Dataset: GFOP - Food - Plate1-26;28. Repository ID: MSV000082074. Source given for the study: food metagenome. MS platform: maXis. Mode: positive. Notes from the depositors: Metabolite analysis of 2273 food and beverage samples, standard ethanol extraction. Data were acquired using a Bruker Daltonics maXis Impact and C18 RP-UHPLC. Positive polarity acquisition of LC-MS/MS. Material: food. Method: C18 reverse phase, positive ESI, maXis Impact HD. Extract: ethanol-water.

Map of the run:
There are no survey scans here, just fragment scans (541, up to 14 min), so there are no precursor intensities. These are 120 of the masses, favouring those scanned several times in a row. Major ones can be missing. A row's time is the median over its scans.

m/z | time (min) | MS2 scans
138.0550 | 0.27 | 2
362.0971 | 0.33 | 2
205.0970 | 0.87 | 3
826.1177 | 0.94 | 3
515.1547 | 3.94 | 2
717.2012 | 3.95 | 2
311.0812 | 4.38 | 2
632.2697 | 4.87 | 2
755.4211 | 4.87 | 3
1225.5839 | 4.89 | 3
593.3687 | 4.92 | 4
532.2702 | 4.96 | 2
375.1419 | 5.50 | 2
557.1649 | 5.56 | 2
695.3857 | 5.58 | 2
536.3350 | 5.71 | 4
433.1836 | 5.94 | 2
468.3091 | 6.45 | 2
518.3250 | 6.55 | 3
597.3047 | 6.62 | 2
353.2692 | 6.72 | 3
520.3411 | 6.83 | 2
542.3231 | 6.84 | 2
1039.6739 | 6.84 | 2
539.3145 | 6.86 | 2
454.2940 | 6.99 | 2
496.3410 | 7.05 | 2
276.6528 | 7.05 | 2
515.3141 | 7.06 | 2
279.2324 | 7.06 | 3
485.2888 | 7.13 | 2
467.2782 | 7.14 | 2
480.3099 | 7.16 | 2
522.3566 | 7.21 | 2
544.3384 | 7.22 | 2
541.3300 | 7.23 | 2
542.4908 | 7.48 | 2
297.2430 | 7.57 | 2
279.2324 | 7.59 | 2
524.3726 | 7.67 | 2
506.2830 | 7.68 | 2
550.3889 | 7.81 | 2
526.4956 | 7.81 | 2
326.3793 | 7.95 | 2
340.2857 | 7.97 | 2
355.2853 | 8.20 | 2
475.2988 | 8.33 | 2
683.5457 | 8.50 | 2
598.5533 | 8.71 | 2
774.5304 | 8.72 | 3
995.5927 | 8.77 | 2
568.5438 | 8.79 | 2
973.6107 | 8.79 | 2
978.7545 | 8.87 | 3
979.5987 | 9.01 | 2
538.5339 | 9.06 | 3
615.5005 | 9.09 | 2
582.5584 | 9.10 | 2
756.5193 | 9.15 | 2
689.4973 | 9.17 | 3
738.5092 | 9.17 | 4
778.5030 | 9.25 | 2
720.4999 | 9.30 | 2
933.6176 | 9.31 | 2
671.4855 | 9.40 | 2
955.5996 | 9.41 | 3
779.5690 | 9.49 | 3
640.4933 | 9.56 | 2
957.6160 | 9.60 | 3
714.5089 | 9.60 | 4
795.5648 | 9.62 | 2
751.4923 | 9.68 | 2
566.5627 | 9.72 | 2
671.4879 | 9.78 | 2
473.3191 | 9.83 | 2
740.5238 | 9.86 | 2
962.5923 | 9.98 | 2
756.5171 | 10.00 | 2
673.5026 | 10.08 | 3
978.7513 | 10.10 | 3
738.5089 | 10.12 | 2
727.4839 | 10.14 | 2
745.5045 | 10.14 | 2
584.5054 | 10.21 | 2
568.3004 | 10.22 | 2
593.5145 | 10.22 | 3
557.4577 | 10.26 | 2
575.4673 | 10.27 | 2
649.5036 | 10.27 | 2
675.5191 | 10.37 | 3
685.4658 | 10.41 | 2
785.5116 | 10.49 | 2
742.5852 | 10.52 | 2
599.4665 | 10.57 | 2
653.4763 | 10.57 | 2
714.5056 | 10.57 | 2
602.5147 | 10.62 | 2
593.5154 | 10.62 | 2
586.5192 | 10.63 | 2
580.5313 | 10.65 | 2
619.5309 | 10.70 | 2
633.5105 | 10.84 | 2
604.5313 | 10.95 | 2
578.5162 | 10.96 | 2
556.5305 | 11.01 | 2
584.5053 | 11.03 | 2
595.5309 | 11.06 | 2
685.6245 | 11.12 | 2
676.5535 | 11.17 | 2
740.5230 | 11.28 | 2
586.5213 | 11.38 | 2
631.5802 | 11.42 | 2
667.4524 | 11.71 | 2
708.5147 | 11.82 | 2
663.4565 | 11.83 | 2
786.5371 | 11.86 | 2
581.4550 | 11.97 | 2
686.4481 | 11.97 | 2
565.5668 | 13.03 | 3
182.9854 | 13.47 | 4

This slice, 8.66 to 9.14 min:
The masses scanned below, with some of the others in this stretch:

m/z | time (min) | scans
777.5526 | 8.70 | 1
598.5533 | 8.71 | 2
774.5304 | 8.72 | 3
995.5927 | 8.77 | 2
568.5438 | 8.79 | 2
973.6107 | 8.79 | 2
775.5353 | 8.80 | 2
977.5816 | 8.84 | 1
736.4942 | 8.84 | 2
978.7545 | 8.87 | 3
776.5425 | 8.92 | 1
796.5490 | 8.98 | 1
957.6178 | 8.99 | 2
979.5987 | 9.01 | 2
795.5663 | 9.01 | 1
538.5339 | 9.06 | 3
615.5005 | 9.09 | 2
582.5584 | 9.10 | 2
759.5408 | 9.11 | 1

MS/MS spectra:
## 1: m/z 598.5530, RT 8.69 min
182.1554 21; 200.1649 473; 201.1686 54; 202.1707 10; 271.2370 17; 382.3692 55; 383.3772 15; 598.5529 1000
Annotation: Best ion formula, uncertain: C35H72N3O4+. Confidence 0.50.
Peak assignments:
- 182.1554 C11H20NO+
- 200.1649 C11H22NO2+
- 382.3692 C24H48NO2+
- 598.5529 C35H72N3O4+ (precursor)

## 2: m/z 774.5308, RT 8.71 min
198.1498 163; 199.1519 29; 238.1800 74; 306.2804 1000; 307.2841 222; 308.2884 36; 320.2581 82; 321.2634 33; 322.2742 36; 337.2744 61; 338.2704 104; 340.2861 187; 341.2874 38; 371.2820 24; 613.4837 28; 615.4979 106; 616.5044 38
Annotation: Tentatively the lipid PS 35:2 (C41H76NO10P, [M+H]+). Confidence 0.53.
Peak assignments:
- 198.1498 C11H20NO2+
- 238.1800 C14H24NO2+
- 306.2804 C20H36NO+
- 320.2581 C20H34NO2+
- 337.2744 C21H37O3+
- 338.2704 C20H36NO3+
- 340.2861 C20H38NO3+
- 615.4979 C39H67O5+

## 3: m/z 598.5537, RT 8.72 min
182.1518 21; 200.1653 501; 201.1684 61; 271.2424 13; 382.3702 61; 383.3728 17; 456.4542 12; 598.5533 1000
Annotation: Best ion formula, uncertain: C35H72N3O4+. Confidence 0.50.
Peak assignments:
- 200.1653 C11H22NO2+
- 382.3702 C24H48NO2+
- 598.5533 C35H72N3O4+ (precursor)

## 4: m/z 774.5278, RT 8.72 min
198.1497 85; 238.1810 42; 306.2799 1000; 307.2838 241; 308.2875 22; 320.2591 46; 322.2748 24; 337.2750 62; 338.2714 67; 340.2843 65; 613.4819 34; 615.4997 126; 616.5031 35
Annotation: Tentatively the lipid PS 35:2 (C41H76NO10P, [M+H]+). Confidence 0.53.
Peak assignments:
- 198.1497 C11H20NO2+
- 238.1810 C14H24NO2+
- 306.2799 C20H36NO+
- 320.2591 C20H34NO2+
- 337.2750 C21H37O3+
- 338.2714 C20H36NO3+
- 340.2843 C20H38NO3+
- 615.4997 C39H67O5+

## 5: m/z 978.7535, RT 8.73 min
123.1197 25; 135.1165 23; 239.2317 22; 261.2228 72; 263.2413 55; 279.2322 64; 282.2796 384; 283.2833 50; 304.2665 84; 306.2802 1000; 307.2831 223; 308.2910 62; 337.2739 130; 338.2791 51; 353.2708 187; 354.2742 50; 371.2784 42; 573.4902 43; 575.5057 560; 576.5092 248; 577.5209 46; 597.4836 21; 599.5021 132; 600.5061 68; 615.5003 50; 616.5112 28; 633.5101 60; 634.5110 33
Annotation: C57H105NO9P+; most likely C57H104NO9P as [M+H]+. No structure assigned. Confidence 0.94. Class: Glycerophospholipids.
Peak assignments:
- 261.2228 C18H29O+
- 279.2322 C18H31O2+
- 282.2796 C18H36NO+
- 306.2802 C20H36NO+
- 337.2739 C21H37O3+
- 353.2708 C21H37O4+
- 371.2784 C21H39O5+
- 573.4902 C37H65O4+
- 575.5057 C37H67O4+
- 577.5209 C37H69O4+
- 599.5021 C39H67O4+
- 615.5003 C39H67O5+
- 633.5101 C39H69O6+

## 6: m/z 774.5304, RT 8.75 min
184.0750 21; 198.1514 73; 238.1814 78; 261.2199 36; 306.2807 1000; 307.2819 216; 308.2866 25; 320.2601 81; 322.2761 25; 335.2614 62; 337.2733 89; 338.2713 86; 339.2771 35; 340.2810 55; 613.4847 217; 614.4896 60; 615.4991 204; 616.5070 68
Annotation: Tentatively the lipid PS 35:2 (C41H76NO10P, [M+H]+). Confidence 0.52.
Peak assignments:
- 238.1814 C14H24NO2+
- 306.2807 C20H36NO+
- 320.2601 C20H34NO2+
- 337.2733 C21H37O3+
- 338.2713 C20H36NO3+
- 615.4991 C39H67O5+
- 616.5070 C35H71NO5P+

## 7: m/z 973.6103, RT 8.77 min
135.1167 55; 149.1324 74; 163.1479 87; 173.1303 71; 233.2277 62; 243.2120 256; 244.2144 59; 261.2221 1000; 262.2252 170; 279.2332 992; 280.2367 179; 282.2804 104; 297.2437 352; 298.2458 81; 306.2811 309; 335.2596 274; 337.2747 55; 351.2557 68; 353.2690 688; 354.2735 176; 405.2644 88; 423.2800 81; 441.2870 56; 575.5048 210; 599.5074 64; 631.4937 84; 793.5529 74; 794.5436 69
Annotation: Small ions: 163.1479 C12H19+, 149.1324 C11H17+, 135.1167 C10H15+.

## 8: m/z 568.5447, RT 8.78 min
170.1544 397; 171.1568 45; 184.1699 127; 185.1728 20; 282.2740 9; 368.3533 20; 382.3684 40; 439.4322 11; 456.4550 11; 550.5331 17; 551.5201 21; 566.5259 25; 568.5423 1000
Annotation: Formula candidates: C39H70NO+ 0.60; C34H70N3O3+ 0.38. The first would be C39H69NO as [M+H]+. If C39H70NO+: fragment formulas: 551.5201 C39H67O+, 550.5331 C39H68N+, 184.1699 C11H22NO+, 170.1544 C10H20NO+.

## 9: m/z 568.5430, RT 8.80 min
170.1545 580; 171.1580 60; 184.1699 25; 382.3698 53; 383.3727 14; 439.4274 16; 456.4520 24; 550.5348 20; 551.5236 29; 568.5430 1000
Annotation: Formula candidates: C39H70NO+ 0.62; C34H70N3O3+ 0.28. The first would be C39H69NO as [M+H]+. If C39H70NO+: assigned product ions: 184.1699 C11H22NO+, 170.1545 C10H20NO+.

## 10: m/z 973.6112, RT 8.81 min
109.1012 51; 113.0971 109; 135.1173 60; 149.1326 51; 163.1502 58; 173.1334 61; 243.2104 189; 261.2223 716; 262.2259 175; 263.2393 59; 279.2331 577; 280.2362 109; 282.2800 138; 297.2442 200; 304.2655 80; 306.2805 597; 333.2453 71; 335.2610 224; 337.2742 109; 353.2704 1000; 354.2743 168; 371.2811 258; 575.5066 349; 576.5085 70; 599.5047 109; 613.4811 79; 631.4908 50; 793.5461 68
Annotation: Small ions: 173.1334 C13H17+, 149.1326 C11H17+, 135.1173 C10H15+, 113.0971 C7H13O+, 109.1012 C8H13+.

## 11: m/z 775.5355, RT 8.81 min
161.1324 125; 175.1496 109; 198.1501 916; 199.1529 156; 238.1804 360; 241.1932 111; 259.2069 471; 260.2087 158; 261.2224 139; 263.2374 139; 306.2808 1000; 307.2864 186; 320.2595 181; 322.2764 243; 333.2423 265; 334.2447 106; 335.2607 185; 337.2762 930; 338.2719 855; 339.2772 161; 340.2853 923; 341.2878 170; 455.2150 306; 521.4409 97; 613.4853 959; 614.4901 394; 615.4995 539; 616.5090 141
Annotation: Mass differences fit C6H10O5 to 613.4853. Small ions: 161.1324 C12H17+.

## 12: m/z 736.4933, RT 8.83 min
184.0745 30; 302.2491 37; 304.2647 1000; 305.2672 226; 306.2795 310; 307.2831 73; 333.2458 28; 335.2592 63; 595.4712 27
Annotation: Best ion formula, uncertain: C41H71NO8P+. Confidence 0.65. Class: Glycerophospholipids.
Peak assignments:
- 304.2647 C20H34NO+
- 306.2795 C20H36NO+
- 335.2592 C21H35O3+

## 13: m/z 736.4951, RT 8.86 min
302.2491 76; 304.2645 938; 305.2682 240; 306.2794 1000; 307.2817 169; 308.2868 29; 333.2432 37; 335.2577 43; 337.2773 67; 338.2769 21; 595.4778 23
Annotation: Best ion formula, uncertain: C41H71NO8P+. Confidence 0.65. Class: Glycerophospholipids.
Peak assignments:
- 302.2491 C20H32NO+
- 304.2645 C20H34NO+
- 306.2794 C20H36NO+
- 335.2577 C21H35O3+

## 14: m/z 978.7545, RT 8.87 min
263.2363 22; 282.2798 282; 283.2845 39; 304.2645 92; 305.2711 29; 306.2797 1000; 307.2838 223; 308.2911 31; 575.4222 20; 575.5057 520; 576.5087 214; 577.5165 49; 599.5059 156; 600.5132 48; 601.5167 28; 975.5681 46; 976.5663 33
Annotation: C57H105NO9P+; most likely C57H104NO9P as [M+H]+. No structure assigned. Confidence 0.97. Class: Glycerophospholipids.
Peak assignments:
- 282.2798 C18H36NO+
- 304.2645 C20H34NO+
- 306.2797 C20H36NO+
- 575.5057 C37H67O4+
- 599.5059 C39H67O4+
- 600.5132 C35H71NO4P+

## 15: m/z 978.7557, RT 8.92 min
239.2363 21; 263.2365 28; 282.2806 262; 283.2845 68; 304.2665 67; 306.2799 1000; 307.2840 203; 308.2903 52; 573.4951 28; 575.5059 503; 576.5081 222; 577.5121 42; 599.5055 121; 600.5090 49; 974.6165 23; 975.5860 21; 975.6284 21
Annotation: C57H105NO9P+; most likely C57H104NO9P as [M+H]+. No structure assigned. Confidence 0.97. Class: Glycerophospholipids.
Peak assignments:
- 282.2806 C18H36NO+
- 306.2799 C20H36NO+
- 575.5059 C37H67O4+
- 599.5055 C39H67O4+

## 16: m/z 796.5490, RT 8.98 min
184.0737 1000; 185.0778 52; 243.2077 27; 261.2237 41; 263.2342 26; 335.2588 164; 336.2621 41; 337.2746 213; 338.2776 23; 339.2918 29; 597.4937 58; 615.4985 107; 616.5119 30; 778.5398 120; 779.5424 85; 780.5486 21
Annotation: Probably PC 36:5;O, C44H78NO9P, as [M+H]+. Confidence 0.81.
Peak assignments:
- 184.0737 C5H15NO4P+
- 335.2588 C21H35O3+
- 337.2746 C21H37O3+
- 615.4985 C39H67O5+
- 778.5398 C44H77NO8P+ (loss of H2O)

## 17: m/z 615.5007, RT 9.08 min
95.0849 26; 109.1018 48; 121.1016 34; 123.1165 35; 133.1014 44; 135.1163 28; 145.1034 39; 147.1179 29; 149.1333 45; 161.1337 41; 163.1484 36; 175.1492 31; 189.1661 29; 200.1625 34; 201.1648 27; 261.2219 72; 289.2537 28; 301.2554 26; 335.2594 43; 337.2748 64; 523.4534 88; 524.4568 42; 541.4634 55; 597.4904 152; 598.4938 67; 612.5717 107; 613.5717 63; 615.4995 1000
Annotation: C39H67O5+; most likely C39H66O5 as [M+H]+. No structure assigned. Confidence 0.85.
Peak assignments:
- 95.0849 C7H11+
- 109.1018 C8H13+
- 121.1016 C9H13+
- 123.1165 C9H15+
- 133.1014 C10H13+
- 135.1163 C10H15+
- 147.1179 C11H15+
- 149.1333 C11H17+
- 161.1337 C12H17+
- 163.1484 C12H19+
- 175.1492 C13H19+
- 201.1648 C15H21+
- 261.2219 C18H29O+
- 289.2537 C20H33O+
- 335.2594 C21H35O3+
- 337.2748 C21H37O3+
- 523.4534 C36H59O2+ (loss of C3H8O3)
- 541.4634 C36H61O3+ (loss of C3H6O2)
- 597.4904 C39H65O4+ (loss of H2O)
- 615.4995 C39H67O5+ (precursor)

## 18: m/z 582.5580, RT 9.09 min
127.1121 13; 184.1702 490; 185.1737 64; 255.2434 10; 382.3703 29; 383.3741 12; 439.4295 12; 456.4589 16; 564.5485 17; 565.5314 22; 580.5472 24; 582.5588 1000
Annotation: Formula candidates: C35H72N3O3+ 0.76. The first would be C35H71N3O3 as [M+H]+. If C35H72N3O3+: fragments: 565.5314 C35H69N2O3+, 382.3703 C24H48NO2+, 184.1702 C11H22NO+.

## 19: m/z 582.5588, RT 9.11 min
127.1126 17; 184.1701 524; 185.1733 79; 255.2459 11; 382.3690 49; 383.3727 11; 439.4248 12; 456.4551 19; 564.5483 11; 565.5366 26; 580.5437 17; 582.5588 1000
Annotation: Formula candidates: C40H72NO+ 0.59; C35H72N3O3+ 0.18. The first would be C40H71NO as [M+H]+. If C40H72NO+: assigned ions: 565.5366 C40H69O+, 184.1701 C11H22NO+.

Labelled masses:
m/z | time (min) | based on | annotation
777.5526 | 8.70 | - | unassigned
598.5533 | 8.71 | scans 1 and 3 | tentatively C35H72N3O4+
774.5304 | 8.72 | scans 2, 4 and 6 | tentatively PS 35:2, C41H76NO10P [M+H]+
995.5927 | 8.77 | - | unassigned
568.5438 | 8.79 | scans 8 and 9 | unassigned
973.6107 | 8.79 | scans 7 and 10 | unassigned
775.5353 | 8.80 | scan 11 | unassigned
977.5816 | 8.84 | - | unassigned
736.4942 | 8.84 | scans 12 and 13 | tentatively C41H71NO8P+
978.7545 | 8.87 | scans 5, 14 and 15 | probably C57H104NO9P [M+H]+
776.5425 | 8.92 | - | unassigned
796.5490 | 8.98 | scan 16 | likely PC 36:5;O, C44H78NO9P [M+H]+
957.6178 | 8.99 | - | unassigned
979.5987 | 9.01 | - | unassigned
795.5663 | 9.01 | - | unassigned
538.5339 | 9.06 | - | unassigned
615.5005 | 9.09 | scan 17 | probably C39H66O5 [M+H]+
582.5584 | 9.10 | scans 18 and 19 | unassigned
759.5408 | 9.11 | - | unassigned